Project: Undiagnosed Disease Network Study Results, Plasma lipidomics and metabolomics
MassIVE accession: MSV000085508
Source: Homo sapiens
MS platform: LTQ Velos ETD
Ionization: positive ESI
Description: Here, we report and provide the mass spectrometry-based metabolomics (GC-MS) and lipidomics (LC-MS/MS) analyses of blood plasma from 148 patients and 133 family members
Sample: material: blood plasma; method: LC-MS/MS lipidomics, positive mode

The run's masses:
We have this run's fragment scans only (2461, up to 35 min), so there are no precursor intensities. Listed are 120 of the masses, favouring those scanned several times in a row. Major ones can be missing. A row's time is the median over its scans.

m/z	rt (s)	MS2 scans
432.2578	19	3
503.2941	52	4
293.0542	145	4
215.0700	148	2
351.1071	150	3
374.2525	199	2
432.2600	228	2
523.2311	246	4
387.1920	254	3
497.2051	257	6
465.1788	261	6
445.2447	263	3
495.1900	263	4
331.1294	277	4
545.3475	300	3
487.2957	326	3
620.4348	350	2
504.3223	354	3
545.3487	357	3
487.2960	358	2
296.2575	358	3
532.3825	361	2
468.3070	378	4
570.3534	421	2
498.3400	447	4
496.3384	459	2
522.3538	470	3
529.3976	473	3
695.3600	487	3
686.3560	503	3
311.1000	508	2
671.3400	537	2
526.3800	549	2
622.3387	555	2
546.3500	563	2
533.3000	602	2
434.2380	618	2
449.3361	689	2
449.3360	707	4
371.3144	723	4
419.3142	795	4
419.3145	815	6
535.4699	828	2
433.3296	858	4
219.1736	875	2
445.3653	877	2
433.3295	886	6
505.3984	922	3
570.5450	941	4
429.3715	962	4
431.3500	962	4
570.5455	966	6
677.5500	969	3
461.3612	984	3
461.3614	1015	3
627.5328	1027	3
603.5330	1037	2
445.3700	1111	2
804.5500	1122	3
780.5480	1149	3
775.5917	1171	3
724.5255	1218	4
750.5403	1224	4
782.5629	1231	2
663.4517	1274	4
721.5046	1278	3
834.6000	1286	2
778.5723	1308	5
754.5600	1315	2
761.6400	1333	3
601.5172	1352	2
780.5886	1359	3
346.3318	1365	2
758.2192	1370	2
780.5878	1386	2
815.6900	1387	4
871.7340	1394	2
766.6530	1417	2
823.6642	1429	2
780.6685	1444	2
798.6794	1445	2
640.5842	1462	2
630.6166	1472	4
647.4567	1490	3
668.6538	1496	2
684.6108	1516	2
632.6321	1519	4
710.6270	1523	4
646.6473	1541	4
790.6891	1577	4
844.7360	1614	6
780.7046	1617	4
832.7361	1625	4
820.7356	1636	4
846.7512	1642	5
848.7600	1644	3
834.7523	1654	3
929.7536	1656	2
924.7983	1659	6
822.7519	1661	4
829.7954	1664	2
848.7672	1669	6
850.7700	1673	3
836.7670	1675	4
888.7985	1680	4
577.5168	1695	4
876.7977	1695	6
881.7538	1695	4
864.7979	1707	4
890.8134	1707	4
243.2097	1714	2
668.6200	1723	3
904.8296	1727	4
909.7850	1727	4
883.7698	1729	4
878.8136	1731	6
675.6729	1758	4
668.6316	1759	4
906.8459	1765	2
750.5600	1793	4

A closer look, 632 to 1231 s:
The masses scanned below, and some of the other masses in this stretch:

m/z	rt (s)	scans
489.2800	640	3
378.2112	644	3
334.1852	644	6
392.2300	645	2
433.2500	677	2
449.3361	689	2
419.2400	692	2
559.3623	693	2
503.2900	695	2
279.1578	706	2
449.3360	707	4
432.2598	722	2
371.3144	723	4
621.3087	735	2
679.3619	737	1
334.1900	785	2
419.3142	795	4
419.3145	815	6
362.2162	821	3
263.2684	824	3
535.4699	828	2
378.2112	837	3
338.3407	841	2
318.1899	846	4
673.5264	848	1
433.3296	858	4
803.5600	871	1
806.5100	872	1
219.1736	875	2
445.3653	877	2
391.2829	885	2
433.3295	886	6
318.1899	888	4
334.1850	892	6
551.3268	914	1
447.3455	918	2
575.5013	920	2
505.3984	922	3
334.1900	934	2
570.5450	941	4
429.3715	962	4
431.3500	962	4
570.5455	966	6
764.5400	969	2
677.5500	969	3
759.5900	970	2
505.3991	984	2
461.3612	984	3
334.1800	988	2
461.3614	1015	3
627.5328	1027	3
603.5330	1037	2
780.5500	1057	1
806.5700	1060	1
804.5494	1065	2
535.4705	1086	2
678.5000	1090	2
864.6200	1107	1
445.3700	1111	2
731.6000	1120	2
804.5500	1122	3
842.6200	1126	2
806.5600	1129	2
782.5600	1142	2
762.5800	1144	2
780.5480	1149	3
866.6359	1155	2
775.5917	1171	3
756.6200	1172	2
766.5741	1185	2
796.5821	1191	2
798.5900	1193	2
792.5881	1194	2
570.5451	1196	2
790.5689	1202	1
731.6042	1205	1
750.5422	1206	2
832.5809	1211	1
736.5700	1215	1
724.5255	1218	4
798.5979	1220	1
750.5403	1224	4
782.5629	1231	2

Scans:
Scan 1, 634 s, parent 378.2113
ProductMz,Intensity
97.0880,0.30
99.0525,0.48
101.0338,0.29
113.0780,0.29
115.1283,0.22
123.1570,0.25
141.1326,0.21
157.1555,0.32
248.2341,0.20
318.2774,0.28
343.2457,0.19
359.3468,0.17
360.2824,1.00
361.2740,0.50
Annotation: Low-mass fragments fit 101.0338 C3H5N2O2+.

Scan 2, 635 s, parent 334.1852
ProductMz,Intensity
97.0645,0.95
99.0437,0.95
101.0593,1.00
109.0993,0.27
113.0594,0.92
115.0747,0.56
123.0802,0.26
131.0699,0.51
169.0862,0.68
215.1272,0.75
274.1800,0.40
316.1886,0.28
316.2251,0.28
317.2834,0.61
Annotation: Best ion formula, uncertain: C15H28NO7+. The call may need more than this one scan. (p = 0.81).
Peak assignments:
- 215.1272: C11H19O4+
- 169.0862: C9H13O3+
- 131.0699: C6H11O3+
- 123.0802: C8H11O+
- 115.0747: C6H11O2+
- 113.0594: C6H9O2+
- 101.0593: C5H9O2+
- 99.0437: C5H7O2+
- 97.0645: C6H9O+

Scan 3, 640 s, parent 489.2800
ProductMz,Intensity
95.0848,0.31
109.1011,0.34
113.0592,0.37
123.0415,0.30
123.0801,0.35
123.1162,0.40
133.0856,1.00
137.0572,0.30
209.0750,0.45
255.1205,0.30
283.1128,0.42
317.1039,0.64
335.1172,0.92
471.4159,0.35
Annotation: Best ion formula, uncertain: C26H42NaO7+.

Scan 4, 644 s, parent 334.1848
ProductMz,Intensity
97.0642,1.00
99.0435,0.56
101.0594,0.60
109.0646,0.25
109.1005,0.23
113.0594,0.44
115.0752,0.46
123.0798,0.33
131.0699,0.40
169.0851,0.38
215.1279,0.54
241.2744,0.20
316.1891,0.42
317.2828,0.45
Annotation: Best ion formula, uncertain: C15H28NO7+. The call may need more than this one scan. (p = 0.82).
Peak assignments:
- 215.1279: C11H19O4+
- 169.0851: C9H13O3+
- 131.0699: C6H11O3+
- 123.0798: C8H11O+
- 115.0752: C6H11O2+
- 113.0594: C6H9O2+
- 109.1005: C8H13+
- 109.0646: C7H9O+
- 101.0594: C5H9O2+
- 99.0435: C5H7O2+
- 97.0642: C6H9O+

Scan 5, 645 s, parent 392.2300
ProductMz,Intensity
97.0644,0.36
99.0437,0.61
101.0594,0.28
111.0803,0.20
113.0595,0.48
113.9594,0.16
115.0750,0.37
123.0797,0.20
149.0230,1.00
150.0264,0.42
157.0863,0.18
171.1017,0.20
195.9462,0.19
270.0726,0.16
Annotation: Low-mass fragments fit 171.1017 C9H15O3+, 123.0797 C8H11O+, 115.0750 C6H11O2+, 113.0595 C6H9O2+, 111.0803 C7H11O+, 101.0594 C5H9O2+, 99.0437 C5H7O2+, 97.0644 C6H9O+.

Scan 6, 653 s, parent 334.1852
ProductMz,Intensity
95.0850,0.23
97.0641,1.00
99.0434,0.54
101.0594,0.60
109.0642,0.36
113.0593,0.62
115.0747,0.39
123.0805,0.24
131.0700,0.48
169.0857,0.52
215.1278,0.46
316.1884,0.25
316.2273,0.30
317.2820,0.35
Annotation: Best ion formula, uncertain: C15H28NO7+. The call may need more than this one scan. (p = 0.81).
Peak assignments:
- 215.1278: C11H19O4+
- 169.0857: C9H13O3+
- 131.0700: C6H11O3+
- 123.0805: C8H11O+
- 115.0747: C6H11O2+
- 113.0593: C6H9O2+
- 109.0642: C7H9O+
- 101.0594: C5H9O2+
- 99.0434: C5H7O2+
- 97.0641: C6H9O+
- 95.0850: C7H11+

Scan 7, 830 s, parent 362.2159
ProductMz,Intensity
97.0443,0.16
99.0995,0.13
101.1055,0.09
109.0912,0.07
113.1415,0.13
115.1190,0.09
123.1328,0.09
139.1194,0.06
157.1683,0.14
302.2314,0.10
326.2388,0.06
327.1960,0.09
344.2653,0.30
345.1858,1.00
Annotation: Ion formula C17H32NO7+; adduct and structure open. This scan alone may not settle the call.

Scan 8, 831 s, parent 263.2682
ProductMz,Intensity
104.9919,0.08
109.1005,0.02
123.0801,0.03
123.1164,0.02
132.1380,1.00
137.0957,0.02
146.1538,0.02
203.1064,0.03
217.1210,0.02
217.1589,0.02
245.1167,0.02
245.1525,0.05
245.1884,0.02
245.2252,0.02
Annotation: Best ion formula, uncertain: C14H35N2O2+. (p = 0.74).
Peak assignments:
- 132.1380: C7H18NO+

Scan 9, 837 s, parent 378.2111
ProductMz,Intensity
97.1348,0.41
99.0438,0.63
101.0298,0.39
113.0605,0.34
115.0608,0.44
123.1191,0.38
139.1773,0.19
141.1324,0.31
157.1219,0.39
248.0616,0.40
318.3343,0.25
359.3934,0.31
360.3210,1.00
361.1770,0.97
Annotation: Low-mass fragments fit 157.1219 C9H17O2+, 99.0438 C5H7O2+.

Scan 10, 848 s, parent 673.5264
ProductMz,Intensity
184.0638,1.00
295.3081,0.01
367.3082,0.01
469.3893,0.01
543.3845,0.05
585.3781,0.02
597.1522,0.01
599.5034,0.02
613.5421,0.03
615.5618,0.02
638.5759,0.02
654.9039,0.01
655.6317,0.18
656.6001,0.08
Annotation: Ion C37H74N2O6P+, likely [M+H]+ of C37H73N2O6P; structure open. (p = 0.84) Likely class: Sphingolipids. This scan alone may not settle the call.

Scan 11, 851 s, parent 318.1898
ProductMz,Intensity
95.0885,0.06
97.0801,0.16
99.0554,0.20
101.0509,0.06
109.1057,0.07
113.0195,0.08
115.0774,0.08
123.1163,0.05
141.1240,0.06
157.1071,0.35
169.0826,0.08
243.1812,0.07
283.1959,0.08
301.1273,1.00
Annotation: Ion formula C15H28NO6+; adduct and structure open. This scan alone may not settle the call. Some main peaks are unassigned, so the spectrum may be mixed.

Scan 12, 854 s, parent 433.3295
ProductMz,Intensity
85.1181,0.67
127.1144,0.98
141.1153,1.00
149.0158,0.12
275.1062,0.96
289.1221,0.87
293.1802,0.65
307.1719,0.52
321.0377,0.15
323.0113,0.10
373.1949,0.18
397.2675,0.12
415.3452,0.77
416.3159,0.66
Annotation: Best ion formula, uncertain: C27H45O4+. Some main peaks are unassigned, so the spectrum may be mixed.

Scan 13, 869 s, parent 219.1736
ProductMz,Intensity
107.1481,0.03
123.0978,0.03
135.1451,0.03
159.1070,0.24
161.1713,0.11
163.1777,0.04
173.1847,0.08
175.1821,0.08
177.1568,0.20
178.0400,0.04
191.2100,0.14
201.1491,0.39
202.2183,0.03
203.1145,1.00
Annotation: Best ion formula, uncertain: C15H23O+. This scan alone may not settle the call. Some main peaks are unassigned, so the spectrum may be mixed.

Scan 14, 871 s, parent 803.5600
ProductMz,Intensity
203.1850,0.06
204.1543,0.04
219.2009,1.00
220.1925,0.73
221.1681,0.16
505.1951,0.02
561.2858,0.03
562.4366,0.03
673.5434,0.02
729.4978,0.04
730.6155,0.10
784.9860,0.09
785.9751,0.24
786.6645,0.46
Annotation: Best ion formula, uncertain: C48H73N4O6+. What was isolated is the M+2 isotope of that ion.

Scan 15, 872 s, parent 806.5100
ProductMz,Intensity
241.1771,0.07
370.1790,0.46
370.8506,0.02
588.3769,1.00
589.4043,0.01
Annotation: Best ion formula, uncertain: C46H74NNaO7P+. This ion alone may not settle the call. (p = 0.57).
Peak assignments:
- 588.3769: C32H56NNaO5P+
- 370.1790: C25H24NO2+
- 241.1771: C12H26NaO3+

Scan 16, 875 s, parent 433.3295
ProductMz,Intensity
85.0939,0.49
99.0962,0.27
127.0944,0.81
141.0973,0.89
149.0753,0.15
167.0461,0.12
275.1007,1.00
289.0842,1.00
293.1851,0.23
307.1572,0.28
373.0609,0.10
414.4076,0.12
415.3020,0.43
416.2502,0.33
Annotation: Best ion formula, uncertain: C27H45O4+. This scan alone may not settle the call. Some main peaks are unassigned, so the spectrum may be mixed.

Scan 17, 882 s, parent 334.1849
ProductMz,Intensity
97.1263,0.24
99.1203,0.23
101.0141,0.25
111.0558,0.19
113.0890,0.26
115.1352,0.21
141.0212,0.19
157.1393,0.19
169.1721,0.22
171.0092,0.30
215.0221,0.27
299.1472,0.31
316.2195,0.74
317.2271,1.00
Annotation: Neutral losses: H2O + NH3 to 299.1472.

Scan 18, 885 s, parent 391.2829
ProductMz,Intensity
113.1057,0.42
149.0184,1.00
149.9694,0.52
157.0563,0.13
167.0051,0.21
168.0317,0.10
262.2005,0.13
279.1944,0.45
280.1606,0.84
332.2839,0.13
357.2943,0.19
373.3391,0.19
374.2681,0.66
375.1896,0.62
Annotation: Best ion formula, uncertain: C24H39O4+. Some main peaks are unassigned, so the spectrum may be mixed.

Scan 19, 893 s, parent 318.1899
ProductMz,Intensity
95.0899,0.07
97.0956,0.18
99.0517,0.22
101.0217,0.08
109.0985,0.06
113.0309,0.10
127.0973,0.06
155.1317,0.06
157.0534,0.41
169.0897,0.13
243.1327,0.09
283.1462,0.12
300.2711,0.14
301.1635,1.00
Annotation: Ion formula C15H28NO6+; adduct and structure open. This scan alone may not settle the call.

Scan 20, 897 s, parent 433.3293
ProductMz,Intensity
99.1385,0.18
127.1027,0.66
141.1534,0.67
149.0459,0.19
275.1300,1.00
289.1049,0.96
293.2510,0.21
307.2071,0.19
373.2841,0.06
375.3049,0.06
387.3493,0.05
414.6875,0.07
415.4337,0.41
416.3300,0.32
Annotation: Best ion formula, uncertain: C27H45O4+. This scan alone may not settle the call. Some main peaks are unassigned, so the spectrum may be mixed.

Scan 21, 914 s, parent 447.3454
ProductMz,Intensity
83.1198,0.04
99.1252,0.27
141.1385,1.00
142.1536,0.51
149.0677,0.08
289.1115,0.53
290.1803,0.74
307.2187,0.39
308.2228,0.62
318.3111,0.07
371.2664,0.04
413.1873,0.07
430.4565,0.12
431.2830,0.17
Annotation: Best ion formula, uncertain: C28H47O4+. This scan alone may not settle the call. Some main peaks are unassigned, so the spectrum may be mixed.

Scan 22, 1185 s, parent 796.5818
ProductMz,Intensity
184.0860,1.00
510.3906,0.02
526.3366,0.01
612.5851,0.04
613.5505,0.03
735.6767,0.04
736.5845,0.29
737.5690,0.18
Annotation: Best ion formula, uncertain: C45H83NO8P+.
Peak assignments:
- 737.5690: C43H80NO6P+•

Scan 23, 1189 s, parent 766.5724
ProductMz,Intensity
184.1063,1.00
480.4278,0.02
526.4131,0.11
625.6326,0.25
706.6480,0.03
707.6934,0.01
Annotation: Best ion formula, uncertain: C44H81NO7P+. This scan alone may not settle the call. Some main peaks are unassigned, so the spectrum may be mixed.

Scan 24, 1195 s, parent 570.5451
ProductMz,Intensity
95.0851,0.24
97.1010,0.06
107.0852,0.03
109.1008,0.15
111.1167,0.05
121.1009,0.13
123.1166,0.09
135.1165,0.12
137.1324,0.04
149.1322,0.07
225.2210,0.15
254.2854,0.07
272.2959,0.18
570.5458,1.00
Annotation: Best ion formula, uncertain: C35H72NO4+. This scan alone may not settle the call. (p = 0.69).
Peak assignments:
- 570.5458: precursor
- 225.2210: C15H29O+
- 149.1322: C11H17+
- 137.1324: C10H17+
- 135.1165: C10H15+
- 123.1166: C9H15+
- 121.1009: C9H13+
- 111.1167: C8H15+
- 109.1008: C8H13+
- 107.0852: C8H11+
- 97.1010: C7H13+
- 95.0851: C7H11+

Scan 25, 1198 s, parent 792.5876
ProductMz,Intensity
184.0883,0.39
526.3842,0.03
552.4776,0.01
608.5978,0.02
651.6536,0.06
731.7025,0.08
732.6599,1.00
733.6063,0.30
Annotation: Best ion formula, uncertain: C46H83NO7P+. Some main peaks are unassigned, so the spectrum may be mixed.

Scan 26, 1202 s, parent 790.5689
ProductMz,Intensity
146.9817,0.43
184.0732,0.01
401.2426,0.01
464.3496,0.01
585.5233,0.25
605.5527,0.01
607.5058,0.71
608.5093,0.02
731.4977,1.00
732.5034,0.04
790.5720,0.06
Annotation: Ion C44H82NNaO7P+, likely [M+Na]+ of C44H82NO7P; structure open. (p = 0.75). Likely class: Glycerophospholipids.
Peak assignments:
- 790.5720: precursor
- 731.4977: C41H73NaO7P+ (loss of C3H9N)
- 585.5233: C39H69O3+
- 146.9817: C2H5NaO4P+

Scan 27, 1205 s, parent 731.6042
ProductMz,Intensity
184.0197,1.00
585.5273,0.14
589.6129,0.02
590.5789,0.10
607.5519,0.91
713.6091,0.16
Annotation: Best ion formula, uncertain: C41H84N2O6P+.

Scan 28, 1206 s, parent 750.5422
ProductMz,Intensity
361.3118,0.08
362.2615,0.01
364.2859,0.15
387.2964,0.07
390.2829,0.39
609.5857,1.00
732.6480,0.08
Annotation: Best ion formula, uncertain: C43H77NO7P+.

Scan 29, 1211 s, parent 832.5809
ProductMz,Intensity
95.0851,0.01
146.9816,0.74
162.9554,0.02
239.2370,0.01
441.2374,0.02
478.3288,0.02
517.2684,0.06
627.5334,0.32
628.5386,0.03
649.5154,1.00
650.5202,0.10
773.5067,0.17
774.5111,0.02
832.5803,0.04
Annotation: Ion formula C46H84NNaO8P+; adduct and structure open. (p = 0.91).
Peak assignments:
- 832.5803: precursor
- 773.5067: C43H75NaO8P+ (loss of C3H9N)
- 627.5334: C41H71O4+
- 517.2684: C27H43NaO6P+
- 146.9816: C2H5NaO4P+

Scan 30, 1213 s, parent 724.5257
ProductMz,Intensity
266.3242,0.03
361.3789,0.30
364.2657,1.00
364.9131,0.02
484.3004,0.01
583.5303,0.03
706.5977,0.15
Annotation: Best ion formula, uncertain: C41H75NO7P+. This scan alone may not settle the call.

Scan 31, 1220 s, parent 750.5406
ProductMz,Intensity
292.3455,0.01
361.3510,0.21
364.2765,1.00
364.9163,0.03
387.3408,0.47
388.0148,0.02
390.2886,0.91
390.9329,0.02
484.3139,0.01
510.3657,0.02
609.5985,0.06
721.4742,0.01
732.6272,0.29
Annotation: Best ion formula, uncertain: C43H77NO7P+. (p = 0.59)

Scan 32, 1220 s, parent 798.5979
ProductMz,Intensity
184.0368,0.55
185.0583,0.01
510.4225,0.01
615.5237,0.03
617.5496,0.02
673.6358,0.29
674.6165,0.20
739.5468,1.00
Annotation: Best ion formula, uncertain: C45H85NO8P+.
Peak assignments:
- 739.5468: C42H78NO7P+•
- 674.6165: C44H82O4+•
- 673.6358: C44H83NO3+•
- 184.0368: C4H11NO5P+

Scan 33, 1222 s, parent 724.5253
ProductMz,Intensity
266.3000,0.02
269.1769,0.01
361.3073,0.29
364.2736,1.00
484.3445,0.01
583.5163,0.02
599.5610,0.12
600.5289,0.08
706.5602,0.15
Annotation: Likely the lipid PE 36:3 (C41H76NO8P, [M+H-H2O]+). (p = 0.79)

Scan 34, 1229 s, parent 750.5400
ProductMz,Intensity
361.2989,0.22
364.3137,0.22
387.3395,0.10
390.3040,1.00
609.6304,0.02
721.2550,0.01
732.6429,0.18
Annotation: Ion formula C43H77NO7P+; adduct and structure open. (p = 0.95) Likely class: Glycerophospholipids. This scan alone may not settle the call.

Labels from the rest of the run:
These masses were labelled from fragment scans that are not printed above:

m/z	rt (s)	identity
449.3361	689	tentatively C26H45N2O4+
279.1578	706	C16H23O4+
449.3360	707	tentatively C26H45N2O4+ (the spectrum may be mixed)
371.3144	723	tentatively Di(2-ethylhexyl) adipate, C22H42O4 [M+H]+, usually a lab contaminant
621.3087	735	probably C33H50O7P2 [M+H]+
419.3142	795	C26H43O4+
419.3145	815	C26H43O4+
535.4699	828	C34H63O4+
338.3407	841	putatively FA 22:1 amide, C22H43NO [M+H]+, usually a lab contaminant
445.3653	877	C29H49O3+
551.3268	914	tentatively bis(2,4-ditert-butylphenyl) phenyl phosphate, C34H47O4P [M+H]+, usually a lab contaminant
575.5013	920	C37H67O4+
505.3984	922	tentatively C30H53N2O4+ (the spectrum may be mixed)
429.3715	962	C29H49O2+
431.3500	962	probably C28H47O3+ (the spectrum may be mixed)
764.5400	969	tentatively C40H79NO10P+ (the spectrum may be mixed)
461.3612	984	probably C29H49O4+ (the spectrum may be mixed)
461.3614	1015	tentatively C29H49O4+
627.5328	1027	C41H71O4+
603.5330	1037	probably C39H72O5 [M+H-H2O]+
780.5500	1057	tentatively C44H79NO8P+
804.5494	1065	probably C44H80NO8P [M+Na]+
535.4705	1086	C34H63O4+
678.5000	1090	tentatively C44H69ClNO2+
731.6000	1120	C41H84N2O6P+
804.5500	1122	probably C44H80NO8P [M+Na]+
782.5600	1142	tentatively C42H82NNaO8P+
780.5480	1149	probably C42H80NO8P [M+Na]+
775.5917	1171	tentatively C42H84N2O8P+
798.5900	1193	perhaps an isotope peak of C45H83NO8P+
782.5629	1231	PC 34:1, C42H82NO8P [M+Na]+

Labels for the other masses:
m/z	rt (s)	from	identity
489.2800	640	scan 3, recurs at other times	tentatively C26H42NaO7+ (perhaps background, or a peak's tail)
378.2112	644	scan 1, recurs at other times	no label (perhaps background, or a peak's tail)
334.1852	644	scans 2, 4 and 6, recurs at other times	tentatively C15H28NO7+ (perhaps background, or a peak's tail)
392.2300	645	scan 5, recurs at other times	no label (perhaps background, or a peak's tail)
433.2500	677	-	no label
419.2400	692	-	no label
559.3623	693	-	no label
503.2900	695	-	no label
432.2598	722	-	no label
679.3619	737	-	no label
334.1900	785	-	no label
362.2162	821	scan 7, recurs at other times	probably C17H32NO7+ (perhaps background, or a peak's tail)
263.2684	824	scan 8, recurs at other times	tentatively C14H35N2O2+ (perhaps background, or a peak's tail)
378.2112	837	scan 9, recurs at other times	no label (perhaps background, or a peak's tail)
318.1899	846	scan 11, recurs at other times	probably C15H28NO6+ (the spectrum may be mixed) (perhaps background, or a peak's tail)
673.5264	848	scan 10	probably C37H73N2O6P [M+H]+
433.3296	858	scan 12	tentatively C27H45O4+ (the spectrum may be mixed)
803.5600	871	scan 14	perhaps an isotope peak of C48H73N4O6+
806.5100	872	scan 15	tentatively C46H74NNaO7P+
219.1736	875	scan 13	tentatively C15H23O+ (the spectrum may be mixed)
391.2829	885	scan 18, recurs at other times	tentatively C24H39O4+ (the spectrum may be mixed) (perhaps background, or a peak's tail)
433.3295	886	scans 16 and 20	tentatively C27H45O4+ (the spectrum may be mixed)
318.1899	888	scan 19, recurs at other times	probably C15H28NO6+ (perhaps background, or a peak's tail)
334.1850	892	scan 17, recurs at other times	no label (perhaps background, or a peak's tail)
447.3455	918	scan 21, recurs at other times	tentatively C28H47O4+ (the spectrum may be mixed) (perhaps background, or a peak's tail)
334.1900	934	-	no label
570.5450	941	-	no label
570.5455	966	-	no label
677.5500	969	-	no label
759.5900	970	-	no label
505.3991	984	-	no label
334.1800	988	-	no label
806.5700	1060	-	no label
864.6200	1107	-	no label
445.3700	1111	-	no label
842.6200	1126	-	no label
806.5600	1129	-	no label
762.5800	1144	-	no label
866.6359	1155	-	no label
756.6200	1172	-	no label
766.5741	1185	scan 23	tentatively C44H81NO7P+ (the spectrum may be mixed)
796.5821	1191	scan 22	tentatively C45H83NO8P+
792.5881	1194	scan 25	tentatively C46H83NO7P+ (the spectrum may be mixed)
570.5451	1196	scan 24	tentatively C35H72NO4+
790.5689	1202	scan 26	probably C44H82NO7P [M+Na]+
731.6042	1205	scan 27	tentatively C41H84N2O6P+
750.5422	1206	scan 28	tentatively C43H77NO7P+
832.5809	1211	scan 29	C46H84NNaO8P+
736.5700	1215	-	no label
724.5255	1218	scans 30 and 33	likely PE 36:3, C41H76NO8P [M+H-H2O]+
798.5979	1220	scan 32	tentatively C45H85NO8P+
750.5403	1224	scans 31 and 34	tentatively C43H77NO7P+